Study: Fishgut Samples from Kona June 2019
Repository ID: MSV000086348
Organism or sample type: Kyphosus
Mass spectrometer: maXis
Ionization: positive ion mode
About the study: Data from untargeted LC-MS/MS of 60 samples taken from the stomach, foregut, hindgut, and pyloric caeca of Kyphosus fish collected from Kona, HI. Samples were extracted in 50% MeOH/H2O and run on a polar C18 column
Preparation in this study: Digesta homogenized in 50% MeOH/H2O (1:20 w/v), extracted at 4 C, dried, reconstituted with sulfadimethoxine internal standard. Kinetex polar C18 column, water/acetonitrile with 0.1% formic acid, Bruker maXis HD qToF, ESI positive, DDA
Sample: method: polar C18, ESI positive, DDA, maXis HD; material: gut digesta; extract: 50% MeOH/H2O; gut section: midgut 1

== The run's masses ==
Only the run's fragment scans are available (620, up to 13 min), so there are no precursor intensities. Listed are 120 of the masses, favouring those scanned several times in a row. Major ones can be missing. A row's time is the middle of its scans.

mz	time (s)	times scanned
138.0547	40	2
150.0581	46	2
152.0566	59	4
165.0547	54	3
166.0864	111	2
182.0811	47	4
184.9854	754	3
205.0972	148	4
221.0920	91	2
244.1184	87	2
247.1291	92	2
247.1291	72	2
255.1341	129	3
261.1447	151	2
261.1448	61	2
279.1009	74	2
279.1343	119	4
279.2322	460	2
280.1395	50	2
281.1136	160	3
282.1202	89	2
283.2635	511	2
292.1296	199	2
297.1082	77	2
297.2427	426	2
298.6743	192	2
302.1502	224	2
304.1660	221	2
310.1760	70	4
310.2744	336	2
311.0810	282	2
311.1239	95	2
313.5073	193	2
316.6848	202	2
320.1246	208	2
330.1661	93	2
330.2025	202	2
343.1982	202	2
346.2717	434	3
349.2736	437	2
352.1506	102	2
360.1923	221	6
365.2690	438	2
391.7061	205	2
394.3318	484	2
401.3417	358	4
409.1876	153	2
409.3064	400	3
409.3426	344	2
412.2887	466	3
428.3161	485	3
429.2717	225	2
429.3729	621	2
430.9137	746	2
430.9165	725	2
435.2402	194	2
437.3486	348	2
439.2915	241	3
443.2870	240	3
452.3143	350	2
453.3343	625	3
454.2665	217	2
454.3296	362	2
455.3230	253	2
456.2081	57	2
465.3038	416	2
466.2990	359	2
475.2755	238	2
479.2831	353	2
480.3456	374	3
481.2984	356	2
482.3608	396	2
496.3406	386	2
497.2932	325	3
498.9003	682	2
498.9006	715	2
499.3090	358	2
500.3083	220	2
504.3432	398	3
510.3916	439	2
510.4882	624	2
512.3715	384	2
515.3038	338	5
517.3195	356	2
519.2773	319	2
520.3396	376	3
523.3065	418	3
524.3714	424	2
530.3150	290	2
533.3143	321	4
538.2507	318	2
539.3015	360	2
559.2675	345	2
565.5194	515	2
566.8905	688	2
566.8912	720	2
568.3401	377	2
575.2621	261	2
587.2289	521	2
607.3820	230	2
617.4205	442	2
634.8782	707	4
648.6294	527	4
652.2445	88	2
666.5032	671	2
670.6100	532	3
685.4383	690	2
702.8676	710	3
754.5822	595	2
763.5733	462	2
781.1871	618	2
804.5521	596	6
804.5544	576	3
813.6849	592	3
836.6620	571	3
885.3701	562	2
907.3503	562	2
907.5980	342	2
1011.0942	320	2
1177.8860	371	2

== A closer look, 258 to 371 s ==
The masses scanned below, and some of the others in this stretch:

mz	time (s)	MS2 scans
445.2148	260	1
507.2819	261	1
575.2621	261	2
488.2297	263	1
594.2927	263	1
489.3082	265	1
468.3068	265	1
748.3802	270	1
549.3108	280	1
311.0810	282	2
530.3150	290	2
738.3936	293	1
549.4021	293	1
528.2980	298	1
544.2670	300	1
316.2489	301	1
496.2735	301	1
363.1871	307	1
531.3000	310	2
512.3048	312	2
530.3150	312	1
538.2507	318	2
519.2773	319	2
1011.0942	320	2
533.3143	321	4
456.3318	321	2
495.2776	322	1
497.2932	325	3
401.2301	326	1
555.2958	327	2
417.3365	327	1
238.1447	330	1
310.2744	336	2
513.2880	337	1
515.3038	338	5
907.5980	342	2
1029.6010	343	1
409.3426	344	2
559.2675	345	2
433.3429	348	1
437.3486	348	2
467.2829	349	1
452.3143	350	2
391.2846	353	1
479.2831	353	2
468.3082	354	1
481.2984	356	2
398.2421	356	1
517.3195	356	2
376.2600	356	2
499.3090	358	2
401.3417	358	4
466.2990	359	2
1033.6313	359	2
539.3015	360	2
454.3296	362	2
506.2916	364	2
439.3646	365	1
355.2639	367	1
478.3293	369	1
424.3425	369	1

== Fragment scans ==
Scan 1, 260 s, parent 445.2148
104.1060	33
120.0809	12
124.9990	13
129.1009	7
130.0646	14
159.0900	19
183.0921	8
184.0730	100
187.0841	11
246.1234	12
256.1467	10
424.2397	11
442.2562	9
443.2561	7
By mass alone: 130.0646 C9H8N+, 120.0809 C8H10N+.

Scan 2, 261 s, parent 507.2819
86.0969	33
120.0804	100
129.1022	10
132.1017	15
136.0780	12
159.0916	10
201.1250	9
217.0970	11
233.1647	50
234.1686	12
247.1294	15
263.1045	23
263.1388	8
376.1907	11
C25H39N4O7+; most likely C25H38N4O7 as [M+H]+. No structure assigned. Class: Polypeptides.
Fragment ions:
m/z 376.1907 C24H26NO3+
m/z 263.1388 C14H19N2O3+
m/z 263.1045 C16H13N3O+•
m/z 247.1294 C10H19N2O5+
m/z 233.1647 C14H21N2O+
m/z 217.0970 C12H13N2O2+
m/z 159.0916 C10H11N2+
m/z 132.1017 C6H14NO2+
m/z 129.1022 C6H13N2O+
m/z 120.0804 C8H10N+
m/z 86.0969 C5H12N+

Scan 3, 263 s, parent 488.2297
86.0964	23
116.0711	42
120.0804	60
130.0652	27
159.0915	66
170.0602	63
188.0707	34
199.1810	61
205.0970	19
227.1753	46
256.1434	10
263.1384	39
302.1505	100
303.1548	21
Likely NC(Cc1c[nH]c2ccccc12)C(=O)N1CCCC1C(=O)NC(Cc1c[nH]c2ccccc12)C(=O)O or a close isomer (C27H29N5O4, [M+H]+).
Fragment ions:
m/z 302.1505 C16H20N3O3+ loss of C11H10N2O
m/z 263.1384 C14H19N2O3+
m/z 256.1434 C15H18N3O+
m/z 205.0970 C11H13N2O2+
m/z 188.0707 C11H10NO2+
m/z 170.0602 C11H8NO+
m/z 159.0915 C10H11N2+
m/z 130.0652 C9H8N+
m/z 120.0804 C8H10N+
m/z 116.0711 C5H10NO2+
m/z 86.0964 C5H12N+

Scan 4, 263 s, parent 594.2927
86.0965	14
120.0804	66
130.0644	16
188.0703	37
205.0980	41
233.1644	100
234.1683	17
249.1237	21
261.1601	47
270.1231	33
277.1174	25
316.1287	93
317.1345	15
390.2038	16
C31H40N5O7+; most likely C31H39N5O7 as [M+H]+. No structure assigned. Class: Polypeptides.
Fragment ions:
m/z 316.1287 C16H18N3O4+
m/z 277.1174 C14H17N2O4+
m/z 270.1231 C15H16N3O2+
m/z 261.1601 C15H21N2O2+
m/z 249.1237 C13H17N2O3+
m/z 233.1644 C14H21N2O+
m/z 188.0703 C11H10NO2+
m/z 130.0644 C9H8N+
m/z 120.0804 C8H10N+
m/z 86.0965 C5H12N+
Structure candidates for C31H39N5O7 [M+H]+, most likely first:
CC(C)CC(N)C(=O)NC(Cc1ccccc1)C(=O)NC(CCC(=O)O)C(=O)NC(Cc1c[nH]c2ccccc12)C(=O)O (in silico), p=0.09
CCC(C)C(N)C(=O)NC(Cc1ccccc1)C(=O)NC(CCC(=O)O)C(=O)NC(Cc1c[nH]c2ccccc12)C(=O)O (in silico), p=0.06
other, p=0.85

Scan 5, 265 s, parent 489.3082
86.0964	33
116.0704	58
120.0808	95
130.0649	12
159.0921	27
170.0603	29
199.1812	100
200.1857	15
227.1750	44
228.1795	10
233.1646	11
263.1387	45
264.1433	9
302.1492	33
C26H41N4O5+; most likely C26H40N4O5 as [M+H]+. No structure assigned. Class: Polypeptides.
Fragment ions:
m/z 302.1492 C16H20N3O3+ loss of C10H21NO2
m/z 263.1387 C14H19N2O3+
m/z 233.1646 C14H21N2O+
m/z 227.1750 C12H23N2O2+
m/z 199.1812 C11H23N2O+
m/z 170.0603 C11H8NO+
m/z 159.0921 C10H11N2+
m/z 130.0649 C9H8N+
m/z 120.0808 C8H10N+
m/z 116.0704 C5H10NO2+
m/z 86.0964 C5H12N+
Structure candidates for C26H40N4O5 [M+H]+, most likely first:
CCC(C)C(NC(=O)C(N)CC(C)C)C(=O)NC(Cc1ccccc1)C(=O)N1CCCC1C(=O)O (in silico), p=0.07
CC(C)CC(N)C(=O)NC(CC(C)C)C(=O)NC(Cc1ccccc1)C(=O)N1CCCC1C(=O)O (in silico), p=0.07
other, p=0.86

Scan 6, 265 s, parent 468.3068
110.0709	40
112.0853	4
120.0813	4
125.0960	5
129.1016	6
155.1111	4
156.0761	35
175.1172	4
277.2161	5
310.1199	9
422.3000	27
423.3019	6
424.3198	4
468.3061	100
Composition C24H42N3O6+; not identified further.
Fragment ions:
m/z 468.3061 precursor
m/z 422.3000 C23H40N3O4+ loss of CH2O2
m/z 277.2161 C18H29O2+ loss of C6H13N3O4
m/z 156.0761 C6H10N3O2+
m/z 129.1016 C6H13N2O+
m/z 125.0960 C8H13O+
m/z 120.0813 C8H10N+
m/z 110.0709 C5H8N3+
Structure candidates for C24H41N3O6 [M+H]+, most likely first:
O=C(O)CCCCCCCCCCCCCCCC(O)C(=O)NC(Cc1cnc[nH]1)C(=O)O (in silico), p=0.10
CCCCCCCCC1OOC(CCCCCCCC(=O)NC(Cc2cnc[nH]2)C(=O)O)O1 (in silico), p=0.05
other, p=0.85

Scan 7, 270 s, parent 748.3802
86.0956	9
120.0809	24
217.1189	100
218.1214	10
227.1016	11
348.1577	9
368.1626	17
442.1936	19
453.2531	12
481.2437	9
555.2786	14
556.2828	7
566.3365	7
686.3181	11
By mass alone: 120.0809 C8H10N+, 86.0956 C5H12N+. Commonly read as 120.0809 (phenylalanine immonium), though other structures fit.

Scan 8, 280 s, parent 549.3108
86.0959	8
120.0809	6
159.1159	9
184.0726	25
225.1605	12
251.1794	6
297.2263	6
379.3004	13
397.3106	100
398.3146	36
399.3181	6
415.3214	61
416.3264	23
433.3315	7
By mass alone: 120.0809 C8H10N+, 86.0959 C5H12N+.

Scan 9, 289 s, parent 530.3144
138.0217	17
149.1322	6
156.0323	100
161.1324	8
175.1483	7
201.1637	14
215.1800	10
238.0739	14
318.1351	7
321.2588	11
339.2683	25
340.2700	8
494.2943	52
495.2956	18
Level 3: related to the [M+H]+ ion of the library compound, CC(CCC(=O)NC(CCS(=O)(=O)O)C(=O)O)C1CCC2C3C(O)CC4CC(O)CCC4(C)C3CCC12C, with -CO (-27.9949 Da). Ion C27H48NO7S+, neutral C27H47NO7S.
Fragment ions:
m/z 494.2943 C27H44NO5S+ loss of 2 H2O
m/z 339.2683 C24H35O+
m/z 238.0739 C8H16NO5S+
m/z 215.1800 C16H23+
m/z 201.1637 C15H21+
m/z 175.1483 C13H19+
m/z 161.1324 C12H17+
m/z 156.0323 C3H10NO4S+
m/z 149.1322 C11H17+
m/z 138.0217 C3H8NO3S+

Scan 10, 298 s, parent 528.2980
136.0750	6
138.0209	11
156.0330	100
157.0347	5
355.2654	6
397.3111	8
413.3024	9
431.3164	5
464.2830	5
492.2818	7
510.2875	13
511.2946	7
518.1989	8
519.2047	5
C27H46NO7S+; most likely C27H45NO7S as [M+H]+. No structure assigned. Class: Steroids and steroid derivatives.
Fragment ions:
m/z 510.2875 C27H44NO6S+ loss of H2O
m/z 464.2830 C26H42NO4S+ loss of CH2O2 + H2O
m/z 431.3164 C27H43O4+ loss of H3NO3S
m/z 355.2654 C21H39O2S+ loss of C6H7NO5
m/z 156.0330 C3H10NO4S+
m/z 138.0209 C3H8NO3S+
m/z 136.0750 C8H10NO+
Structure candidates for C27H45NO7S [M+H]+, most likely first:
CC(CCC(=O)NC(CO)CS(=O)(=O)O)C1CCC2C3C(=O)CC4CC(O)CCC4(C)C3CCC12C (in silico), p=0.20
other, p=0.80

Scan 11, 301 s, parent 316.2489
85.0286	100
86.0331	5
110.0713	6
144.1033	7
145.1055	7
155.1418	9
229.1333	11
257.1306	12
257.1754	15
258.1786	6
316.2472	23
Ion formula probably C17H34NO4+. Class: Fatty Acyls. A better scan would help confirm this.
Fragment ions:
m/z 316.2472 precursor
m/z 257.1754 C14H25O4+ loss of C3H9N
m/z 85.0286 C4H5O2+

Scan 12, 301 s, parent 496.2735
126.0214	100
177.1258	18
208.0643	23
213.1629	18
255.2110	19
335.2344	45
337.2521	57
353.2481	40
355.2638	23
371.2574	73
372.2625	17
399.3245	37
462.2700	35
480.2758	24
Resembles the [M+H-2H2O]+ spectrum of taurohyocholic acid (CC(CCC(=O)NCCS(=O)(=O)O)C1CCC2C3C(O)C(O)C4CC(O)CCC4(C)C3CCC12C, m/z 480.2778); the precursor differs by +O. Ion formula C26H42NO6S+. The link is tentative.
Fragment ions:
m/z 371.2574 C24H35O3+ loss of C2H7NO3S
m/z 355.2638 C24H35O2+ loss of C2H7NO4S
m/z 353.2481 C24H33O2+
m/z 337.2521 C24H33O+
m/z 213.1629 C16H21+
m/z 208.0643 C7H14NO4S+
m/z 126.0214 C2H8NO3S+

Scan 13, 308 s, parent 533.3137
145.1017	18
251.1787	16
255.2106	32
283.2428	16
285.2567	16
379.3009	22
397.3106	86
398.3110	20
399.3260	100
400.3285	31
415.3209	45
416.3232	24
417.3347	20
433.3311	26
Composition C27H49O8S+; not identified further.

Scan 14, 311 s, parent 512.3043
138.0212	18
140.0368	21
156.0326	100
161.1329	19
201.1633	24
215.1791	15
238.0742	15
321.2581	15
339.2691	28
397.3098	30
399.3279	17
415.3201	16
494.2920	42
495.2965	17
Level 3: related to the [M+H-H2O]+ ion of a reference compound, CC(CCC(=O)NC(CCS(=O)(=O)O)C(=O)O)C1CCC2C3C(O)CC4CC(O)CCC4(C)C3CCC12C, with -CO (-27.9949 Da). Ion formula C27H46NO6S+. The link is tentative.
Fragment ions:
m/z 494.2920 C27H44NO5S+ loss of H2O
m/z 339.2691 C24H35O+
m/z 321.2581 C24H33+
m/z 238.0742 C8H16NO5S+
m/z 215.1791 C16H23+
m/z 201.1633 C15H21+
m/z 161.1329 C12H17+
m/z 156.0326 C3H10NO4S+
m/z 138.0212 C3H8NO3S+

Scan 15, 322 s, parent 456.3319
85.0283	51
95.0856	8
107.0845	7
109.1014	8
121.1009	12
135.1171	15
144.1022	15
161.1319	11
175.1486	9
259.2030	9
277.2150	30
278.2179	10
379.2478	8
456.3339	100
CAR 18:2;O2, C25H45NO6, [M+H]+; acylcarnitine by its class-specific fragments.
Fragment ions:
m/z 456.3339 precursor
m/z 379.2478 C22H35O5+
m/z 277.2150 C18H29O2+ loss of C7H17NO4
m/z 175.1486 C13H19+
m/z 161.1319 C12H17+
m/z 144.1022 C7H14NO2+
m/z 135.1171 C10H15+
m/z 121.1009 C9H13+
m/z 109.1014 C8H13+
m/z 107.0845 C8H11+
m/z 95.0856 C7H11+
m/z 85.0283 C4H5O2+

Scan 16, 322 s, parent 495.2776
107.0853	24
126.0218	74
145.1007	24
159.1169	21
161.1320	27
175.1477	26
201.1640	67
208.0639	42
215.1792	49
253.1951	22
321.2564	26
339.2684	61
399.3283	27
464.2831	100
Ion formula probably C27H43O6S+. This ion alone may not settle the call.
Fragment ions:
m/z 339.2684 C24H35O+ loss of C3H8O5S
m/z 321.2564 C24H33+
m/z 253.1951 C19H25+
m/z 215.1792 C16H23+
m/z 201.1640 C15H21+
m/z 175.1477 C13H19+
m/z 161.1320 C12H17+
m/z 159.1169 C12H15+
m/z 145.1007 C11H13+
m/z 107.0853 C8H11+

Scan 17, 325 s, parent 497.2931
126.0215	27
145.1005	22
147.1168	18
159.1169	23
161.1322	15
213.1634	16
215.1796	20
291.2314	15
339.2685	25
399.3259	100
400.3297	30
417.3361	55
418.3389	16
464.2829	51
5b-Cyprinol sulfate, CC(CCCC(CO)COS(=O)(=O)O)C1CCC2C3C(O)CC4CC(O)CCC4(C)C3CC(O)C12C or a close isomer (C27H48O8S, [M+H-2H2O]+). Class: Steroids and steroid derivatives.
Fragment ions:
m/z 417.3361 C27H45O3+ loss of SO3
m/z 399.3259 C27H43O2+ loss of H2O4S
m/z 339.2685 C24H35O+
m/z 291.2314 C19H31O2+
m/z 215.1796 C16H23+
m/z 213.1634 C16H21+
m/z 161.1322 C12H17+
m/z 159.1169 C12H15+
m/z 147.1168 C11H15+
m/z 145.1005 C11H13+
Structure candidates for C27H48O8S [M+H-2H2O]+, most likely first:
5b-Cyprinol sulfate, CC(CCCC(CO)COS(=O)(=O)O)C1CCC2C3C(O)CC4CC(O)CCC4(C)C3CC(O)C12C, p=0.29
other, p=0.71

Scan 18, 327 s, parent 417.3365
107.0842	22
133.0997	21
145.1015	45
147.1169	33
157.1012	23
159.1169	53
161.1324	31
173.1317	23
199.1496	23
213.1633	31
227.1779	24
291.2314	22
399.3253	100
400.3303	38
Composition C27H45O3+; not identified further. Class: Steroids and steroid derivatives.
Fragment ions:
m/z 399.3253 C27H43O2+ loss of H2O
m/z 291.2314 C19H31O2+ loss of C8H14O
m/z 213.1633 C16H21+
m/z 173.1317 C13H17+
m/z 161.1324 C12H17+
m/z 159.1169 C12H15+
m/z 157.1012 C12H13+
m/z 147.1169 C11H15+
m/z 145.1015 C11H13+

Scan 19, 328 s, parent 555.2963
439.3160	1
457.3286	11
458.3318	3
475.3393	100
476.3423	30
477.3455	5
C27H48NaO8S+; most likely C27H48O8S as [M+Na]+. No structure assigned. Class: Steroids and steroid derivatives.
Fragment ions:
m/z 475.3393 C27H48NaO5+ loss of SO3
m/z 457.3286 C27H46NaO4+ loss of H2O4S

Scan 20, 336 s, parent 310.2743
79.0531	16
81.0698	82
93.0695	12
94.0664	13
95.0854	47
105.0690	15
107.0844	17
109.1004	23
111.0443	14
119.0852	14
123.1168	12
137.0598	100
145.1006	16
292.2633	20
Composition C19H36NO2+; not identified further.
Fragment ions:
m/z 292.2633 C19H34NO+ loss of H2O
m/z 145.1006 C11H13+
m/z 137.0598 C8H9O2+
m/z 123.1168 C9H15+ loss of C10H21NO2
m/z 119.0852 C9H11+
m/z 111.0443 C6H7O2+ loss of C13H29N
m/z 109.1004 C8H13+
m/z 105.0690 C8H9+
m/z 95.0854 C7H11+
m/z 93.0695 C7H9+
m/z 81.0698 C6H9+
m/z 79.0531 C6H7+

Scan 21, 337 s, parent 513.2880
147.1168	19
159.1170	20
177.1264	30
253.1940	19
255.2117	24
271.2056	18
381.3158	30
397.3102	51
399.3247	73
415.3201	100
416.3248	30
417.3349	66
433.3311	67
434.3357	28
Composition C27H45O7S+; not identified further. Class: Steroids and steroid derivatives.
Fragment ions:
m/z 433.3311 C27H45O4+ loss of SO3
m/z 417.3349 C27H45O3+ loss of O4S
m/z 415.3201 C27H43O3+ loss of H2O4S
m/z 271.2056 C19H27O+
m/z 253.1940 C19H25+
m/z 177.1264 C12H17O+
m/z 159.1170 C12H15+
m/z 147.1168 C11H15+

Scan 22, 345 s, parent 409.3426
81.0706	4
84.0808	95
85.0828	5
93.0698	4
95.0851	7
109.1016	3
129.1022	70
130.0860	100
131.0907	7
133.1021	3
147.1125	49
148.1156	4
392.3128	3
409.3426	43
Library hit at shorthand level: FA 18:2 amide of lysine | C24H44N2O3 | [M+H]+. Compound class: N-acyl amide.
Fragment ions:
m/z 409.3426 precursor
m/z 147.1125 C6H15N2O2+
m/z 130.0860 C6H12NO2+
m/z 129.1022 C6H13N2O+
m/z 109.1016 C8H13+
m/z 95.0851 C7H11+
m/z 84.0808 C5H10N+
m/z 81.0706 C6H9+

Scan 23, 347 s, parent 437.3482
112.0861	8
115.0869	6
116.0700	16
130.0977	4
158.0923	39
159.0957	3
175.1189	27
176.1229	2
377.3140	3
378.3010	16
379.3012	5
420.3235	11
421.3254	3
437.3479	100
Tentatively the lipid FA 18:2 amide of arginine (C24H44N4O3, [M+H]+).
Fragment ions:
m/z 437.3479 precursor
m/z 378.3010 C23H40NO3+ loss of CH5N3
m/z 175.1189 C6H15N4O2+
m/z 158.0923 C6H12N3O2+
m/z 130.0977 C5H12N3O+
m/z 116.0700 C5H10NO2+
m/z 115.0869 C5H11N2O+
m/z 112.0861 C5H10N3+

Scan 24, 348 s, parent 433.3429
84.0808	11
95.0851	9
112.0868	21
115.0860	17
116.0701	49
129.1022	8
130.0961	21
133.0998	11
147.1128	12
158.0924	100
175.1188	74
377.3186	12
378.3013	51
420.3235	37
Composition C26H45N2O3+; not identified further. A better scan would help confirm this.

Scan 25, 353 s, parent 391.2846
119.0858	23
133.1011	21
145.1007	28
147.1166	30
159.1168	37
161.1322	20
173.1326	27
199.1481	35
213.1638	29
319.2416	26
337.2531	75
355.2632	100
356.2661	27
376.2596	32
C24H39O4+; most likely C24H38O4 as [M+H]+. No structure assigned. Class: Steroids and steroid derivatives.
Fragment ions:
m/z 376.2596 C23H36O4+•
m/z 355.2632 C24H35O2+ loss of 2 H2O
m/z 337.2531 C24H33O+ loss of 3 H2O
m/z 319.2416 C24H31+
m/z 213.1638 C16H21+ loss of C8H18O4
m/z 199.1481 C15H19+ loss of C9H20O4
m/z 173.1326 C13H17+
m/z 161.1322 C12H17+
m/z 159.1168 C12H15+
m/z 147.1166 C11H15+
m/z 145.1007 C11H13+
m/z 133.1011 C10H13+
m/z 119.0858 C9H11+
Structure candidates for C24H38O4 [M+H]+, most likely first:
3beta,6beta-Dihydroxychol-4-en-24-oic Acid, CC(CCC(=O)O)C1CCC2C3CC(O)C4=CC(O)CCC4(C)C3CCC12C, p=0.06
3beta,7beta-Dihydroxychol-5-en-24-oic Acid, CC(CCC(=O)O)C1CCC2C3C(O)C=C4CC(O)CCC4(C)C3CCC12C, p=0.06
other, p=0.88

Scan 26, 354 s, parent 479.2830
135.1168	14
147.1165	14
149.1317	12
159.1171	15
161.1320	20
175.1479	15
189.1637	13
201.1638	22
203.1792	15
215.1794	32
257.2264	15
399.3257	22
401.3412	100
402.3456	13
Mass differences fit SO3 to 399.3257. By mass alone: 161.1320 C12H17+, 159.1171 C12H15+, 149.1317 C11H17+, 147.1165 C11H15+, 135.1168 C10H15+.

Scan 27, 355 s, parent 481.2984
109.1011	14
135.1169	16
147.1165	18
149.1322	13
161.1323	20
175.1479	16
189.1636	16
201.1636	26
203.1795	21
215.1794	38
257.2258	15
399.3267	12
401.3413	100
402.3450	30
Composition C27H45O5S+; not identified further. Class: Steroids and steroid derivatives.
Fragment ions:
m/z 401.3413 C27H45O2+ loss of SO3
m/z 399.3267 C27H43O2+ loss of H2O3S
m/z 257.2258 C19H29+
m/z 215.1794 C16H23+
m/z 203.1795 C15H23+
m/z 201.1636 C15H21+
m/z 189.1636 C14H21+
m/z 175.1479 C13H19+
m/z 161.1323 C12H17+
m/z 149.1322 C11H17+
m/z 147.1165 C11H15+
m/z 135.1169 C10H15+
m/z 109.1011 C8H13+

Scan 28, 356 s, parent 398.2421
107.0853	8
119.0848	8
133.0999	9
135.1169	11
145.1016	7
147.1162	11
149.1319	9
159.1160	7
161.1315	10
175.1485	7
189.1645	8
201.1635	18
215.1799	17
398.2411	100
By mass alone: 159.1160 C12H15+, 149.1319 C11H17+, 147.1162 C11H15+, 145.1016 C11H13+, 135.1169 C10H15+, 119.0848 C9H11+, 107.0853 C8H11+.

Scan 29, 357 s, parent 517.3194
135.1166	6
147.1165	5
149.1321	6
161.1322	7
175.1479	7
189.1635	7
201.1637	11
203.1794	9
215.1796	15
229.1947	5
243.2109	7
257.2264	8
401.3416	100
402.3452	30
C27H49O7S+; most likely C27H48O7S as [M+H]+. No structure assigned.

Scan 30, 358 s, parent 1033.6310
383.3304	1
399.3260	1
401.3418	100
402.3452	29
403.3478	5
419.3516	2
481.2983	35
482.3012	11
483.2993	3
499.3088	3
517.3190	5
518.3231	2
Elutes with scan 29, and the two masses fit one molecule, C27H48O7S, as [M+H]+ there and [2M+H]+ here. So this ion is probably C54H97O14S2+.
Fragment ions:
m/z 401.3418 C27H45O2+

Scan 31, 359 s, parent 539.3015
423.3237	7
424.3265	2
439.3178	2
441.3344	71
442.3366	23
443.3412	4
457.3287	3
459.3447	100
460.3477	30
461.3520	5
Elutes with scan 29, and the two masses fit one molecule, C27H48O7S, as [M+H]+ there and [M+Na]+ here. So this ion is probably C27H48NaO7S+.
Fragment ions:
m/z 459.3447 C27H48NaO4+ loss of SO3
m/z 441.3344 C27H46NaO3+ loss of H2O4S

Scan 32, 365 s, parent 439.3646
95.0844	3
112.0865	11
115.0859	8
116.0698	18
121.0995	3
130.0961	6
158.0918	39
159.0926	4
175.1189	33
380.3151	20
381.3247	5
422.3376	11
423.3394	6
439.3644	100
Tentatively the lipid FA 18:1 amide of arginine (C24H46N4O3, [M+H]+).
Fragment ions:
m/z 439.3644 precursor
m/z 422.3376 C24H44N3O3+ loss of NH3
m/z 380.3151 C23H42NO3+ loss of CH5N3
m/z 175.1189 C6H15N4O2+
m/z 158.0918 C6H12N3O2+
m/z 116.0698 C5H10NO2+
m/z 115.0859 C5H11N2O+
m/z 112.0865 C5H10N3+

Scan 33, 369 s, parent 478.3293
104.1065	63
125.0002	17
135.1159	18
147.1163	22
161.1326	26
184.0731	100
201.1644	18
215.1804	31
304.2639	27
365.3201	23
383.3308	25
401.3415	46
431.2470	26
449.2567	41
Ion formula probably C24H49NO6P+. Class: Glycerophospholipids.
Fragment ions:
m/z 201.1644 C15H21+
m/z 184.0731 C5H15NO4P+
m/z 161.1326 C12H17+
m/z 147.1163 C11H15+
m/z 135.1159 C10H15+
m/z 125.0002 C2H6O4P+
m/z 104.1065 C5H14NO+

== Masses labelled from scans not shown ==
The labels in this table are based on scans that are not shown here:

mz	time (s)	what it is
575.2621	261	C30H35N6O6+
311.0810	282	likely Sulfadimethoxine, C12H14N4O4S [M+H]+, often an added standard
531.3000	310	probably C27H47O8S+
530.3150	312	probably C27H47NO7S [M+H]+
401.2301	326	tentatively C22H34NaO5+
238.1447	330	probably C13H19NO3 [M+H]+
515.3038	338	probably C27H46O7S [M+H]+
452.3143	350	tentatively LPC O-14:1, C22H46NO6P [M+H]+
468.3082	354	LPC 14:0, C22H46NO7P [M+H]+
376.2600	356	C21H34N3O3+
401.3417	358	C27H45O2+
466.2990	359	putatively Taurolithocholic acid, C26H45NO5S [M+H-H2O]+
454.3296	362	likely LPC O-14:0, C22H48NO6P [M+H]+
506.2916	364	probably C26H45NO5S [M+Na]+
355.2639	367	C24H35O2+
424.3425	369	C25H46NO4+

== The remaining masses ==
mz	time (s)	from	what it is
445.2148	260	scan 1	unknown
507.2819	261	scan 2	probably C25H38N4O7 [M+H]+
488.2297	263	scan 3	likely NC(Cc1c[nH]c2ccccc12)C(=O)N1CCCC1C(=O)NC(Cc1c[nH]c2ccccc12)C(=O)O or an isomer, C27H29N5O4 [M+H]+
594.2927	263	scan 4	probably C31H39N5O7 [M+H]+
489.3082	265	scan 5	probably C26H40N4O5 [M+H]+
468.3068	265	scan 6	C24H42N3O6+
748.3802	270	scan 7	unknown
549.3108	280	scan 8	unknown
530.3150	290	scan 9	probably C27H47NO7S [M+H]+
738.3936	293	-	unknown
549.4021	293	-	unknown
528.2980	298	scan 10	probably C27H45NO7S [M+H]+
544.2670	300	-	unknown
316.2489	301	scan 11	tentatively C17H34NO4+
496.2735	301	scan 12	C26H42NO6S+
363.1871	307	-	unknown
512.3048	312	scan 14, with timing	probably [M+H-H2O]+ of the molecule that gives 530.3150 (C27H47NO7S)
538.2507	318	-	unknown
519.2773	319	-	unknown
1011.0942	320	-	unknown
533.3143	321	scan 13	probably C27H49O8S+
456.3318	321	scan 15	CAR 18:2;O2, C25H45NO6 [M+H]+
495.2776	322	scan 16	tentatively C27H43O6S+
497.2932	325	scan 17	5b-Cyprinol sulfate or an isomer, C27H48O8S [M+H-2H2O]+
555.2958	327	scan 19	probably C27H48O8S [M+Na]+
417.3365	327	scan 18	C27H45O3+
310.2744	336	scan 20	C19H36NO2+
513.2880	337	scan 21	C27H45O7S+
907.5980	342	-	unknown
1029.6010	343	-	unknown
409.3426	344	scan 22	putatively FA 18:2 amide of lysine, C24H44N2O3 [M+H]+
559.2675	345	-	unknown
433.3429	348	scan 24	probably C26H45N2O3+
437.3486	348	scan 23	tentatively FA 18:2 amide of arginine, C24H44N4O3 [M+H]+
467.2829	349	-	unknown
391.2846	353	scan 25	probably C24H38O4 [M+H]+
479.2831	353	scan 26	unknown
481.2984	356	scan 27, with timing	probably [M+H-2H2O]+ of the molecule that gives 517.3195 (C27H48O7S)
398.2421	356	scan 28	unknown
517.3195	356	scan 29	probably C27H48O7S [M+H]+
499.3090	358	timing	probably [M+H-H2O]+ of the molecule that gives 517.3195 (C27H48O7S)
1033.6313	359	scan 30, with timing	probably [2M+H]+ of the molecule that gives 517.3195 (C27H48O7S)
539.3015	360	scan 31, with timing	probably [M+Na]+ of the molecule that gives 517.3195 (C27H48O7S)
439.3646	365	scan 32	tentatively FA 18:1 amide of arginine, C24H46N4O3 [M+H]+
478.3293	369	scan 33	tentatively C24H49NO6P+

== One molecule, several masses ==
- At 312 s, 2 masses probably come from one molecule, C27H47NO7S: 530.3150 [M+H]+ and 512.3048 [M+H-H2O]+.
- At 356 s, 5 masses probably come from one molecule, C27H48O7S: 517.3195 [M+H]+, 539.3015 [M+Na]+, 499.3090 [M+H-H2O]+, 481.2984 [M+H-2H2O]+ and 1033.6313 [2M+H]+.